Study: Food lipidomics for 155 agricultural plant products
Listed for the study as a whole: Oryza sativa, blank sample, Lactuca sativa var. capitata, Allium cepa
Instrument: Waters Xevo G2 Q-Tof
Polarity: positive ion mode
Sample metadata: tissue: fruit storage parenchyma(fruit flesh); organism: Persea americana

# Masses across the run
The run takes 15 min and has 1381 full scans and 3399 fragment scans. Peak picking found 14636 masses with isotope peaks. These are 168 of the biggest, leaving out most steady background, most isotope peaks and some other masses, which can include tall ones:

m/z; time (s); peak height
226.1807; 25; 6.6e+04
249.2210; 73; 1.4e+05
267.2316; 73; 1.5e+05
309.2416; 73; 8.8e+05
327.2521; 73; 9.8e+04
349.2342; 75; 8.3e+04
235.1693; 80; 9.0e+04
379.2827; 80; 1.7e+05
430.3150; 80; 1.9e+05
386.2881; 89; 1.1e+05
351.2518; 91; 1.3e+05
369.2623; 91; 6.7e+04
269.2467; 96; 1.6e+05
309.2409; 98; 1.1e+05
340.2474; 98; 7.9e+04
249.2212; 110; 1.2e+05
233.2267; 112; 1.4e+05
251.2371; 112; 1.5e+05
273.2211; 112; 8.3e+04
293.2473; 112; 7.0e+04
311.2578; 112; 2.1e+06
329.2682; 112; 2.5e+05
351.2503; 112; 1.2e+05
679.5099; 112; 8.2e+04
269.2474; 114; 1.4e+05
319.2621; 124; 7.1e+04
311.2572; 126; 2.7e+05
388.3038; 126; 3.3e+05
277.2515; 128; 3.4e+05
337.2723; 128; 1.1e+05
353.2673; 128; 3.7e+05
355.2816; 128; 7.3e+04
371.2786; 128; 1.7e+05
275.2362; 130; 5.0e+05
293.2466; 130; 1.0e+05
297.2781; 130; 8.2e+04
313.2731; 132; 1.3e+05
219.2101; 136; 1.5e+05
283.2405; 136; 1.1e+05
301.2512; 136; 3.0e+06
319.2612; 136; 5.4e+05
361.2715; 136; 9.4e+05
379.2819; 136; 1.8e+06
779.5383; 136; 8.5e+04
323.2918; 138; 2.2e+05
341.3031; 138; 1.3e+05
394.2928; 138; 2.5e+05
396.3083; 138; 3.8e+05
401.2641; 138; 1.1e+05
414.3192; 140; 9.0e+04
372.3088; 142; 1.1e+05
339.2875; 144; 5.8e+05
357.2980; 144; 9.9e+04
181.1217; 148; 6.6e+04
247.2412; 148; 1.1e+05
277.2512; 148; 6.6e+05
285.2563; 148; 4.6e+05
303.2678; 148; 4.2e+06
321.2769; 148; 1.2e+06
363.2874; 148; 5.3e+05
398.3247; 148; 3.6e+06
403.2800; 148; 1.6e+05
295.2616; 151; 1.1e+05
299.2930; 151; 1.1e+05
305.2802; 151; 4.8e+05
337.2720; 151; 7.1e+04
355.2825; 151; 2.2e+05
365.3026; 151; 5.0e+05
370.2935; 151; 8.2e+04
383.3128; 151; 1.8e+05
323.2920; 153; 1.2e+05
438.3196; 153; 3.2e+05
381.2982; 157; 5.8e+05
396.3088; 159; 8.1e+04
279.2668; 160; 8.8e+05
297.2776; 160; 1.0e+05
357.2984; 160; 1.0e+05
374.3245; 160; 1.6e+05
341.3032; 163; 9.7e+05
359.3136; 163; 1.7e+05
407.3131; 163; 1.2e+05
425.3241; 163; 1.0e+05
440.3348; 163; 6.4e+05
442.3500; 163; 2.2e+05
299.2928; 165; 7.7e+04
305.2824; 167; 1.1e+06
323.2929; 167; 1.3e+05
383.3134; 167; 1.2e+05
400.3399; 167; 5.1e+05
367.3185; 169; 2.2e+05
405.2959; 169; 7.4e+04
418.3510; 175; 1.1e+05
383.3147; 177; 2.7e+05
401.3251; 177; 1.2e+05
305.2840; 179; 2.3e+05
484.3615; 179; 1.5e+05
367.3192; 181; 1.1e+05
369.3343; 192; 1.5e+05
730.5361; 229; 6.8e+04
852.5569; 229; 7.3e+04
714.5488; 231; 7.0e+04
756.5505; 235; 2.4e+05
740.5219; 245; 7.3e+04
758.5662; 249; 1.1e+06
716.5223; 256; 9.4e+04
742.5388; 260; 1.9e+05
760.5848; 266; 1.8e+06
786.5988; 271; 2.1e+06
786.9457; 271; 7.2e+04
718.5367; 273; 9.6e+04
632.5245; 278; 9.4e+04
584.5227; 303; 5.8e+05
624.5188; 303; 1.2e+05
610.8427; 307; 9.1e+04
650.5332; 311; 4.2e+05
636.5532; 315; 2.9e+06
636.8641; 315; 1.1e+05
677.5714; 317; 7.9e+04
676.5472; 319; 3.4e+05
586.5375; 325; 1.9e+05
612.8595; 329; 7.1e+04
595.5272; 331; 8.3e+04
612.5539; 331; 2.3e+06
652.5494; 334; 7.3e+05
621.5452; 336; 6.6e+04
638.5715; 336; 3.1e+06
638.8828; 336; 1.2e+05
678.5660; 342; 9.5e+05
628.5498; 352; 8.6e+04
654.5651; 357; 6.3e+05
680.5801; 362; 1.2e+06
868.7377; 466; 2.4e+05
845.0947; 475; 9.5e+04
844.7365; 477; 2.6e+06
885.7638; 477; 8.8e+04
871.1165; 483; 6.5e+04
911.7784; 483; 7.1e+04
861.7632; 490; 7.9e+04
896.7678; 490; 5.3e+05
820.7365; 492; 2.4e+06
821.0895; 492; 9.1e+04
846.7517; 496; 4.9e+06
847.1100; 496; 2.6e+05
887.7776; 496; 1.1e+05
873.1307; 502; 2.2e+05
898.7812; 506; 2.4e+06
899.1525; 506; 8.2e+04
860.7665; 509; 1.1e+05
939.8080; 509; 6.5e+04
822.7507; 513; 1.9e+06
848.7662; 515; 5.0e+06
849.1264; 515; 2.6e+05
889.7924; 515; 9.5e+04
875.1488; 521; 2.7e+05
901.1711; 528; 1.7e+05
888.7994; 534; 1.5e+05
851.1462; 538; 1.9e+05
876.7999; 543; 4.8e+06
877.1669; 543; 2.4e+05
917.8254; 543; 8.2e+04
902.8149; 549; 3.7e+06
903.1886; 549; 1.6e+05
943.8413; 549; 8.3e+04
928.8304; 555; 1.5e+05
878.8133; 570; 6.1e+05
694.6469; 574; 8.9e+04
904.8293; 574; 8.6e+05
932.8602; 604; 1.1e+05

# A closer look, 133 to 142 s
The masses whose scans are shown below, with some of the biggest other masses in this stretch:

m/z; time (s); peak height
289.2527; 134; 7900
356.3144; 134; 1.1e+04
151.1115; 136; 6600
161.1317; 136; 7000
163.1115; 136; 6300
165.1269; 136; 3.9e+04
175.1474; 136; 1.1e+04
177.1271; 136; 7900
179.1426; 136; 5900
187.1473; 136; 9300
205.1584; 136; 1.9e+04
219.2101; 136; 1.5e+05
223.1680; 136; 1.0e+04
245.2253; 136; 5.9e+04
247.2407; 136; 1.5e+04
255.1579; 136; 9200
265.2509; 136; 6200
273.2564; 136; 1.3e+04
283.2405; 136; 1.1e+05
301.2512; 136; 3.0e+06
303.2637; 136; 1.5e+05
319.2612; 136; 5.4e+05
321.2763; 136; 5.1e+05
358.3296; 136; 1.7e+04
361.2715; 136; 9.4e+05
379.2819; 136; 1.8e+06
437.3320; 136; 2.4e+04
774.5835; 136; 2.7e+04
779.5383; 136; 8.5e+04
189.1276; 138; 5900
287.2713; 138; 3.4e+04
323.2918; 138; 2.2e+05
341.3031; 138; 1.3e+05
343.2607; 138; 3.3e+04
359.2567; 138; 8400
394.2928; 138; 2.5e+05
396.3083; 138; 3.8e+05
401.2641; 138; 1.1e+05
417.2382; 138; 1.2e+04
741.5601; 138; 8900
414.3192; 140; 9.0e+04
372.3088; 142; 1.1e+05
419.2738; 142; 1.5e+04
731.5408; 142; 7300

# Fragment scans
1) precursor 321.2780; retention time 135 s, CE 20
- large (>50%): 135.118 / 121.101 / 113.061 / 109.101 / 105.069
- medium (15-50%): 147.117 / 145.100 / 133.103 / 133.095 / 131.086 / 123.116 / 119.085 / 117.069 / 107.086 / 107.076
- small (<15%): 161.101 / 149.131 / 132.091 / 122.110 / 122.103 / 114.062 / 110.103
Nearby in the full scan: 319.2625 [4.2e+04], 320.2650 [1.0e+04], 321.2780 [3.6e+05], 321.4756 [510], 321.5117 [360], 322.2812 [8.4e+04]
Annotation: Ion formula C21H37O2+; adduct and structure open. Confidence 1.00.
Fragment ions:
  147.117 C11H15+
  145.100 C11H13+
  131.086 C10H11+
  119.085 C9H11+
  117.069 C9H9+
  113.061 C6H9O2+
  109.101 C8H13+
  107.086 C8H11+

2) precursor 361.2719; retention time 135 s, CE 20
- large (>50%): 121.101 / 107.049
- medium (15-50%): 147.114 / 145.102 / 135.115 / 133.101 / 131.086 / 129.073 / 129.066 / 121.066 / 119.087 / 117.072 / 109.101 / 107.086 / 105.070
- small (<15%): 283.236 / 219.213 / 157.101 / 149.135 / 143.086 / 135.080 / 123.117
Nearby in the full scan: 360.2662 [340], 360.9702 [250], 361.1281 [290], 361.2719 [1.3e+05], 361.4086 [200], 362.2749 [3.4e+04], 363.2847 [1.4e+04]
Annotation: Ion formula C23H37O3+; adduct and structure open. Confidence 0.99.
Fragment ions:
  157.101 C12H13+
  145.102 C11H13+
  143.086 C11H11+
  135.080 C9H11O+
  133.101 C10H13+
  131.086 C10H11+
  121.066 C8H9O+
  109.101 C8H13+
  107.086 C8H11+
  107.049 C7H7O+
  105.070 C8H9+

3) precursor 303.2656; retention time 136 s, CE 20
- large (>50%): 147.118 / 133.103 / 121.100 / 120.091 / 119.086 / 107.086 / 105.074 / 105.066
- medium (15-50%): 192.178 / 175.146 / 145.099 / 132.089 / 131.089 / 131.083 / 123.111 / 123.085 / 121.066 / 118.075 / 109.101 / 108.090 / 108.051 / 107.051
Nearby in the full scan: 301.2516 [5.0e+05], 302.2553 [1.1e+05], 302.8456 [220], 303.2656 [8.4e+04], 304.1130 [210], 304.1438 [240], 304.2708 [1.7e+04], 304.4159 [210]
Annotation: Ion formula C21H35O+; adduct and structure open. This scan alone may not settle the call. Some main peaks are unassigned, so the spectrum may be mixed.

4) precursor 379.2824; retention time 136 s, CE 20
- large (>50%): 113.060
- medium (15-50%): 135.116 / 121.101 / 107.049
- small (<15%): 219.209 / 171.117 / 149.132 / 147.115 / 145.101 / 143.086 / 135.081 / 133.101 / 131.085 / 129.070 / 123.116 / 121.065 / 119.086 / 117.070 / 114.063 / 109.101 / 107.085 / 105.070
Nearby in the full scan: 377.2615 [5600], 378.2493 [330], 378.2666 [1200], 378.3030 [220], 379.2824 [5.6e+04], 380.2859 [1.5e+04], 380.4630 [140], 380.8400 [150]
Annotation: Ion formula C23H39O4+; adduct and structure open. Another ion of the same compound would help confirm this. Confidence 0.94.
Fragment ions:
  171.117 C13H15+
  149.132 C11H17+
  145.101 C11H13+
  143.086 C11H11+
  135.081 C9H11O+
  133.101 C10H13+
  131.085 C10H11+
  129.070 C10H9+
  121.065 C8H9O+
  119.086 C9H11+
  117.070 C9H9+
  113.060 C6H9O2+
  109.101 C8H13+
  107.085 C8H11+
  107.049 C7H7O+
  105.070 C8H9+

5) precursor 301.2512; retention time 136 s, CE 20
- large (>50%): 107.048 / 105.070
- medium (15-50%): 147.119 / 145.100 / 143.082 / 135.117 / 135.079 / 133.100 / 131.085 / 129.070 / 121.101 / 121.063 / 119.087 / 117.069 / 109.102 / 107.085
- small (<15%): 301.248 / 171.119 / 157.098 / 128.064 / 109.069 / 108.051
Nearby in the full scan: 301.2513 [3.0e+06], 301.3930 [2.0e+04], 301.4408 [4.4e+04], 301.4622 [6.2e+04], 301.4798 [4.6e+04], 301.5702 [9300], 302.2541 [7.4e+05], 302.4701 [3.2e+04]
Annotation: Ion formula C21H33O+; adduct and structure open. Confidence 0.97.
Fragment ions:
  131.085 C10H11+
  129.070 C10H9+
  117.069 C9H9+
  109.102 C8H13+
  107.085 C8H11+
  107.048 C7H7O+
  105.070 C8H9+

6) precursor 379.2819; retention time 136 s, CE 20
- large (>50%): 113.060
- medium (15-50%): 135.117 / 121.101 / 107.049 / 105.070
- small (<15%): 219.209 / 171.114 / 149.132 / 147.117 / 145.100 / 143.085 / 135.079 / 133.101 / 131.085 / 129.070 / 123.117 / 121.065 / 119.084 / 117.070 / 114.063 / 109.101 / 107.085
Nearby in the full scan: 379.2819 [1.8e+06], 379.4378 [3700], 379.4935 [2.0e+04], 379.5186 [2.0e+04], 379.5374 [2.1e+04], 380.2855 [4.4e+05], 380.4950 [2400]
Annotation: Tentative composition C23H39O4+. Another ion of the same compound would help confirm this. Confidence 0.86.
Fragment ions:
  219.209 C16H27+
  149.132 C11H17+
  147.117 C11H15+
  145.100 C11H13+
  143.085 C11H11+
  133.101 C10H13+
  131.085 C10H11+
  129.070 C10H9+
  121.065 C8H9O+
  117.070 C9H9+
  113.060 C6H9O2+
  109.101 C8H13+
  107.085 C8H11+
  107.049 C7H7O+
  105.070 C8H9+

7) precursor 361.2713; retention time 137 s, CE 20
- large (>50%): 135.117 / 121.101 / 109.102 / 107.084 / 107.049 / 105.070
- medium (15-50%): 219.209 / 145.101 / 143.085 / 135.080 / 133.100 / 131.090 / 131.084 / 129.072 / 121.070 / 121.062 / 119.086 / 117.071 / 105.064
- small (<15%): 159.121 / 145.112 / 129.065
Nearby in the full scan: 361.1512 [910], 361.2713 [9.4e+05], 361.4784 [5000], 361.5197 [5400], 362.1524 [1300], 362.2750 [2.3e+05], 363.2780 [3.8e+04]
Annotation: Ion formula C23H37O3+; adduct and structure open. Confidence 0.99.
Fragment ions:
  219.209 C16H27+
  145.101 C11H13+
  143.085 C11H11+
  135.080 C9H11O+
  119.086 C9H11+
  117.071 C9H9+
  109.102 C8H13+
  107.049 C7H7O+
  105.070 C8H9+

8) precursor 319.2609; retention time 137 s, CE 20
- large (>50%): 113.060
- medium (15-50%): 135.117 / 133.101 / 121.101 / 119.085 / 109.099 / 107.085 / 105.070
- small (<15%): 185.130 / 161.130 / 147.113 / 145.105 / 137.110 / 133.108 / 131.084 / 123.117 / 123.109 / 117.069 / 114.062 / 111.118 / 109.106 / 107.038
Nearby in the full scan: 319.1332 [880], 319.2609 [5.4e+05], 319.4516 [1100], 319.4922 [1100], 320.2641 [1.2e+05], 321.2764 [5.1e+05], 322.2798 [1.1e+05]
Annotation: Ion formula C21H35O2+; adduct and structure open. Confidence 0.99.
Fragment ions:
  133.101 C10H13+
  119.085 C9H11+
  117.069 C9H9+
  113.060 C6H9O2+
  107.085 C8H11+
  105.070 C8H9+
Possible structures for C21H34O2 [M+H]+ (probability):
  3alpha-hydroxy-5alpha-pregnan-20-one, CC(=O)C1CCC2C3CCC4CC(O)CCC4(C)C3CCC12C 10%
  none of these 90%

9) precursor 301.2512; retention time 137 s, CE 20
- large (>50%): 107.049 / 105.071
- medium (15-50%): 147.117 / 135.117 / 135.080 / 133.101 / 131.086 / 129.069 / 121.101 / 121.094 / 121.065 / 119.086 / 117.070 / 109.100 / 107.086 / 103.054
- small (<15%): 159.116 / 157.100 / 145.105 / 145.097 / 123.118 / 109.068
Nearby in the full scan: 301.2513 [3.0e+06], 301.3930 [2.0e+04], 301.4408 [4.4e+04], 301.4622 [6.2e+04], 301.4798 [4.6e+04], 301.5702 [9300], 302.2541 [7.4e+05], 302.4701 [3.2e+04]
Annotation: Ion formula C21H33O+; adduct and structure open. Confidence 0.97.
Fragment ions:
  159.116 C12H15+
  157.100 C12H13+
  147.117 C11H15+
  135.080 C9H11O+
  133.101 C10H13+
  131.086 C10H11+
  129.069 C10H9+
  121.065 C8H9O+
  119.086 C9H11+
  117.070 C9H9+
  107.086 C8H11+
  107.049 C7H7O+
  105.071 C8H9+
  103.054 C8H7+

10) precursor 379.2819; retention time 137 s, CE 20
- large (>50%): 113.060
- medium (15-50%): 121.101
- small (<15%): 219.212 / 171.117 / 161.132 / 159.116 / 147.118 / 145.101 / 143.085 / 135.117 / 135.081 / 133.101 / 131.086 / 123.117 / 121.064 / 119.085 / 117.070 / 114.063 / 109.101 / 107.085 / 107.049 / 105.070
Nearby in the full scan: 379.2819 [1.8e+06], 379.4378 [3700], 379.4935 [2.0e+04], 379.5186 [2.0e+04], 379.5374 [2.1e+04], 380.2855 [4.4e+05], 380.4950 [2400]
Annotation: Tentative composition C23H39O4+. Another ion of the same compound would help confirm this. Confidence 0.71.
Fragment ions:
  219.212 C16H27+
  171.117 C13H15+
  161.132 C12H17+
  159.116 C12H15+
  147.118 C11H15+
  145.101 C11H13+
  143.085 C11H11+
  135.081 C9H11O+
  133.101 C10H13+
  131.086 C10H11+
  121.064 C8H9O+
  119.085 C9H11+
  117.070 C9H9+
  113.060 C6H9O2+
  109.101 C8H13+
  107.085 C8H11+
  107.049 C7H7O+
  105.070 C8H9+

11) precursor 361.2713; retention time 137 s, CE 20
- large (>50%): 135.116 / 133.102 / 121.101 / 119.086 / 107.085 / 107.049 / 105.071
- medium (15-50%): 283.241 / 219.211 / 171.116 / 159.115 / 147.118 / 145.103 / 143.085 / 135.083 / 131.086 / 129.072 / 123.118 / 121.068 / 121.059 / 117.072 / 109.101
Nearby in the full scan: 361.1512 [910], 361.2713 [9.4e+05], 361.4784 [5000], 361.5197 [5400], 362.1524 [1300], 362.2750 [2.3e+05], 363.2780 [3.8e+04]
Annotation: Ion formula C23H37O3+; adduct and structure open. Confidence 0.99.
Fragment ions:
  283.241 C21H31+
  219.211 C16H27+
  143.085 C11H11+
  133.102 C10H13+
  131.086 C10H11+
  119.086 C9H11+
  109.101 C8H13+
  107.085 C8H11+
  107.049 C7H7O+
  105.071 C8H9+

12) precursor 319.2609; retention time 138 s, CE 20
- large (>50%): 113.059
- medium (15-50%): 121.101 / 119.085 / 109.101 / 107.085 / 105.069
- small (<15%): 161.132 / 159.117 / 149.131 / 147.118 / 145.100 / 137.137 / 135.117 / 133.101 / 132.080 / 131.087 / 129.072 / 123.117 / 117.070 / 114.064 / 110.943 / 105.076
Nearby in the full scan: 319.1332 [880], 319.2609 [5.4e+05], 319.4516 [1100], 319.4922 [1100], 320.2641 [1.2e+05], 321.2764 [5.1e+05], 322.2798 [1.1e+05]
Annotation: Ion formula C21H35O2+; adduct and structure open. Confidence 0.99.
Fragment ions:
  161.132 C12H17+
  159.117 C12H15+
  149.131 C11H17+
  147.118 C11H15+
  133.101 C10H13+
  131.087 C10H11+
  119.085 C9H11+
  117.070 C9H9+
  113.059 C6H9O2+
  109.101 C8H13+
  107.085 C8H11+
  105.069 C8H9+
Possible structures for C21H34O2 [M+H]+ (probability):
  3alpha-hydroxy-5alpha-pregnan-20-one, CC(=O)C1CCC2C3CCC4CC(O)CCC4(C)C3CCC12C 10%
  none of these 90%

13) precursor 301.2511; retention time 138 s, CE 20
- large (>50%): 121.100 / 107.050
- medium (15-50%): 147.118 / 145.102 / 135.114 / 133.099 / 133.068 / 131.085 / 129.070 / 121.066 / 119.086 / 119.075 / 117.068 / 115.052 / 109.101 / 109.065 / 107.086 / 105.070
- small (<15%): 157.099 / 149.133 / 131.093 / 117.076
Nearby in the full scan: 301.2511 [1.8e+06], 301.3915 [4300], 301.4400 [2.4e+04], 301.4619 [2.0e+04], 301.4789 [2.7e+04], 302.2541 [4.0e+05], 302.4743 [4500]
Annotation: Ion formula C21H33O+; adduct and structure open. Confidence 0.97.
Fragment ions:
  149.133 C11H17+
  145.102 C11H13+
  131.085 C10H11+
  129.070 C10H9+
  121.066 C8H9O+
  119.086 C9H11+
  109.101 C8H13+
  109.065 C7H9O+
  107.086 C8H11+
  107.050 C7H7O+
  105.070 C8H9+

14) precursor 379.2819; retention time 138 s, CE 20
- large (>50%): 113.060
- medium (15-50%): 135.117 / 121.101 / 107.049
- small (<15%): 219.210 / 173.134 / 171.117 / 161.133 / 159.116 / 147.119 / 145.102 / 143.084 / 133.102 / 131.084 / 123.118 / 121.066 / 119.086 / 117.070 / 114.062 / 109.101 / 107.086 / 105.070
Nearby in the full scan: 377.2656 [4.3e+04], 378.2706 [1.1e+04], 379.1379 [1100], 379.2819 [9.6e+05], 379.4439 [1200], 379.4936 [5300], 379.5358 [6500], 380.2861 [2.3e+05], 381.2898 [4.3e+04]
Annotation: Tentative composition C23H39O4+. Another ion of the same compound would help confirm this. Confidence 0.71.
Fragment ions:
  219.210 C16H27+
  173.134 C13H17+
  171.117 C13H15+
  161.133 C12H17+
  159.116 C12H15+
  145.102 C11H13+
  133.102 C10H13+
  131.084 C10H11+
  121.066 C8H9O+
  119.086 C9H11+
  117.070 C9H9+
  113.060 C6H9O2+
  109.101 C8H13+
  107.086 C8H11+
  107.049 C7H7O+
  105.070 C8H9+

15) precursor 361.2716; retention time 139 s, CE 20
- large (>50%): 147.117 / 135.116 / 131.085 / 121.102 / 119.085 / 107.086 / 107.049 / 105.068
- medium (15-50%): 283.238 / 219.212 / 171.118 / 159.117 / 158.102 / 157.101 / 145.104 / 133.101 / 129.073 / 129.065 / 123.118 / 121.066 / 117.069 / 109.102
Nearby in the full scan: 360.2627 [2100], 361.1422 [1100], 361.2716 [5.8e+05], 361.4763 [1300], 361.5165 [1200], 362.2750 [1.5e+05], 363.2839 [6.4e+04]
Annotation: Ion formula C23H37O3+; adduct and structure open. Confidence 0.99.
Fragment ions:
  219.212 C16H27+
  159.117 C12H15+
  157.101 C12H13+
  147.117 C11H15+
  133.101 C10H13+
  131.085 C10H11+
  119.085 C9H11+
  117.069 C9H9+
  109.102 C8H13+
  107.086 C8H11+
  107.049 C7H7O+

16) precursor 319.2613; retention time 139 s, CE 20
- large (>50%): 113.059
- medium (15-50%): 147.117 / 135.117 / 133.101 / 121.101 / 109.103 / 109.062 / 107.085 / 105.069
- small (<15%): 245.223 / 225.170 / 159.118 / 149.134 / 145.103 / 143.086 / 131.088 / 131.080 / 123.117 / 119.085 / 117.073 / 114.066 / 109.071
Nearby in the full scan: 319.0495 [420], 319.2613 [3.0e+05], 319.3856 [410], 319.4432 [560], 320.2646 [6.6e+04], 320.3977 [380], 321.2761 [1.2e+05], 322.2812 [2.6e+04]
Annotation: Ion formula C21H35O2+; adduct and structure open. Confidence 0.99.
Fragment ions:
  159.118 C12H15+
  149.134 C11H17+
  147.117 C11H15+
  143.086 C11H11+
  133.101 C10H13+
  119.085 C9H11+
  113.059 C6H9O2+
  107.085 C8H11+
Possible structures for C21H34O2 [M+H]+ (probability):
  3alpha-hydroxy-5alpha-pregnan-20-one, CC(=O)C1CCC2C3CCC4CC(O)CCC4(C)C3CCC12C 10%
  none of these 90%

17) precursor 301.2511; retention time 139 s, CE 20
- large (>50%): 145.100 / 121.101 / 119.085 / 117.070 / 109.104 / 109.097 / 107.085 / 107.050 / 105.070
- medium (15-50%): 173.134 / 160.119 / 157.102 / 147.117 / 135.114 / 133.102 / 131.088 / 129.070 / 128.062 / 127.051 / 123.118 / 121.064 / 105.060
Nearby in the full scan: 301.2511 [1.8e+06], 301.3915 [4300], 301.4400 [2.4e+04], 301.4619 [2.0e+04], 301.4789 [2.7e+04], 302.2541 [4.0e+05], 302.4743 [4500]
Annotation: Ion formula C21H33O+; adduct and structure open. Confidence 0.97.
Fragment ions:
  157.102 C12H13+
  147.117 C11H15+
  145.100 C11H13+
  133.102 C10H13+
  129.070 C10H9+
  128.062 C10H8+•
  121.064 C8H9O+
  119.085 C9H11+
  117.070 C9H9+
  107.085 C8H11+
  107.050 C7H7O+
  105.070 C8H9+

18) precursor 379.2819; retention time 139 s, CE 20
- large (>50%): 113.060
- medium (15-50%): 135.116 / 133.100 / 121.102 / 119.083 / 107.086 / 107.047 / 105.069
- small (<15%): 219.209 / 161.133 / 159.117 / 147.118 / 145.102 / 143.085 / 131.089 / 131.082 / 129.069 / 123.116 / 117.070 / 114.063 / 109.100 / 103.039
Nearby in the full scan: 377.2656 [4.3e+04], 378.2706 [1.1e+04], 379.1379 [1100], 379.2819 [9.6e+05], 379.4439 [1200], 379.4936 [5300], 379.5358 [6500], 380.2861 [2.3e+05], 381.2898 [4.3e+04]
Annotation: Tentative composition C23H39O4+. Another ion of the same compound would help confirm this. Confidence 0.68.
Fragment ions:
  161.133 C12H17+
  159.117 C12H15+
  147.118 C11H15+
  145.102 C11H13+
  143.085 C11H11+
  133.100 C10H13+
  129.069 C10H9+
  117.070 C9H9+
  113.060 C6H9O2+
  107.086 C8H11+
  105.069 C8H9+
  103.039 C4H7O3+

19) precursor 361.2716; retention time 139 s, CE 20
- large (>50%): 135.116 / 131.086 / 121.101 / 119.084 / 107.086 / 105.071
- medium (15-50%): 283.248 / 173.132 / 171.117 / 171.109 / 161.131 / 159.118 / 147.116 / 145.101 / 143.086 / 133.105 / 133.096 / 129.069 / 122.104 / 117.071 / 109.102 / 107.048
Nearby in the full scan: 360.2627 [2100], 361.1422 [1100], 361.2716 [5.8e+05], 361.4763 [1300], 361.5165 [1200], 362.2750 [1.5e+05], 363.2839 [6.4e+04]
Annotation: Ion formula C23H37O3+; adduct and structure open. Confidence 0.99.
Fragment ions:
  173.132 C13H17+
  171.117 C13H15+
  159.118 C12H15+
  147.116 C11H15+
  145.101 C11H13+
  143.086 C11H11+
  131.086 C10H11+
  129.069 C10H9+
  117.071 C9H9+
  107.086 C8H11+
  107.048 C7H7O+
  105.071 C8H9+

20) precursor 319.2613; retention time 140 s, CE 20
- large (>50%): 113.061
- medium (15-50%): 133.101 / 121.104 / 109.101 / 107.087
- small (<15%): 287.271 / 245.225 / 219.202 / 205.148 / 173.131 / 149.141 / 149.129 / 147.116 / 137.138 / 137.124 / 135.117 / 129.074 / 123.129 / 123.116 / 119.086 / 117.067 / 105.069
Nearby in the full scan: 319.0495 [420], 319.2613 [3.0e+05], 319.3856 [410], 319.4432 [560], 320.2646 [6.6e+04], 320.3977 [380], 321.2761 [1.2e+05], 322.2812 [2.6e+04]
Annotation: Ion formula C21H35O2+; adduct and structure open. Another ion of the same compound would help confirm this.

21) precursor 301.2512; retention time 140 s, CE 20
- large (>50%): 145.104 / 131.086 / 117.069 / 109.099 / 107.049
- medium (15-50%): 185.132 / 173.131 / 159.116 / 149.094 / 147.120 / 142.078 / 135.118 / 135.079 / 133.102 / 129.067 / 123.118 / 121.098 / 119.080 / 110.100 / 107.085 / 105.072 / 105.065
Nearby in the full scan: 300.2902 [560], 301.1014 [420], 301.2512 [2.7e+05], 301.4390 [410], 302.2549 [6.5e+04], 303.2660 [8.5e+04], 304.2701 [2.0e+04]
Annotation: Tentative composition C21H33O+. Some main peaks are unassigned, so the spectrum may be mixed.

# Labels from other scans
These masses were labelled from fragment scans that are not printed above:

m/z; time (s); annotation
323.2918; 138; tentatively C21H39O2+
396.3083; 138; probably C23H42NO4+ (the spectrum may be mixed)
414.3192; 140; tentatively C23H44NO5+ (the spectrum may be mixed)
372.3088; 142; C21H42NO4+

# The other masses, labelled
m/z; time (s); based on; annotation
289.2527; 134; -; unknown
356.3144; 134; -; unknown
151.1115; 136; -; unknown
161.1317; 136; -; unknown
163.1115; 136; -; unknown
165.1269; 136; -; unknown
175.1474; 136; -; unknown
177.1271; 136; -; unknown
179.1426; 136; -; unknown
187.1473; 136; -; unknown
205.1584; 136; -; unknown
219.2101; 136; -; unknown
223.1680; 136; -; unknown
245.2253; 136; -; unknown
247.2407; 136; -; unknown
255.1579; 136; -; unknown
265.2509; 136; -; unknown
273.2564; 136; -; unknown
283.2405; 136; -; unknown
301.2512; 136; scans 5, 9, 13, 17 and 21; C21H33O+
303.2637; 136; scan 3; probably C21H35O+ (the spectrum may be mixed)
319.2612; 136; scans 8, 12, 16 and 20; C21H35O2+
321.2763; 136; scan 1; C21H37O2+
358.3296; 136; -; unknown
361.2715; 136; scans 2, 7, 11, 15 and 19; C23H37O3+
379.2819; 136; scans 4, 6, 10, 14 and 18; probably C23H39O4+, which with 779.5383 and 774.5835 fits [M+H]+ of C23H38O4
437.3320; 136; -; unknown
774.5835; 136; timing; probably [2M+NH4]+ of the molecule that gives 379.2819 (C23H38O4)
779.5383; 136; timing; probably [2M+Na]+ of the molecule that gives 379.2819 (C23H38O4)
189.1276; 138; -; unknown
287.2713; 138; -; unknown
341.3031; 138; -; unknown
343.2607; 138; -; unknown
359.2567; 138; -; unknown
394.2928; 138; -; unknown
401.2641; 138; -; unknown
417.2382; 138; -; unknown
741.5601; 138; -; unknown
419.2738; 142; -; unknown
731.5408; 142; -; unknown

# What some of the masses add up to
- At 136 s, 3 masses probably come from one molecule, C23H38O4: 379.2819 [M+H]+, 779.5383 [2M+Na]+ and 774.5835 [2M+NH4]+.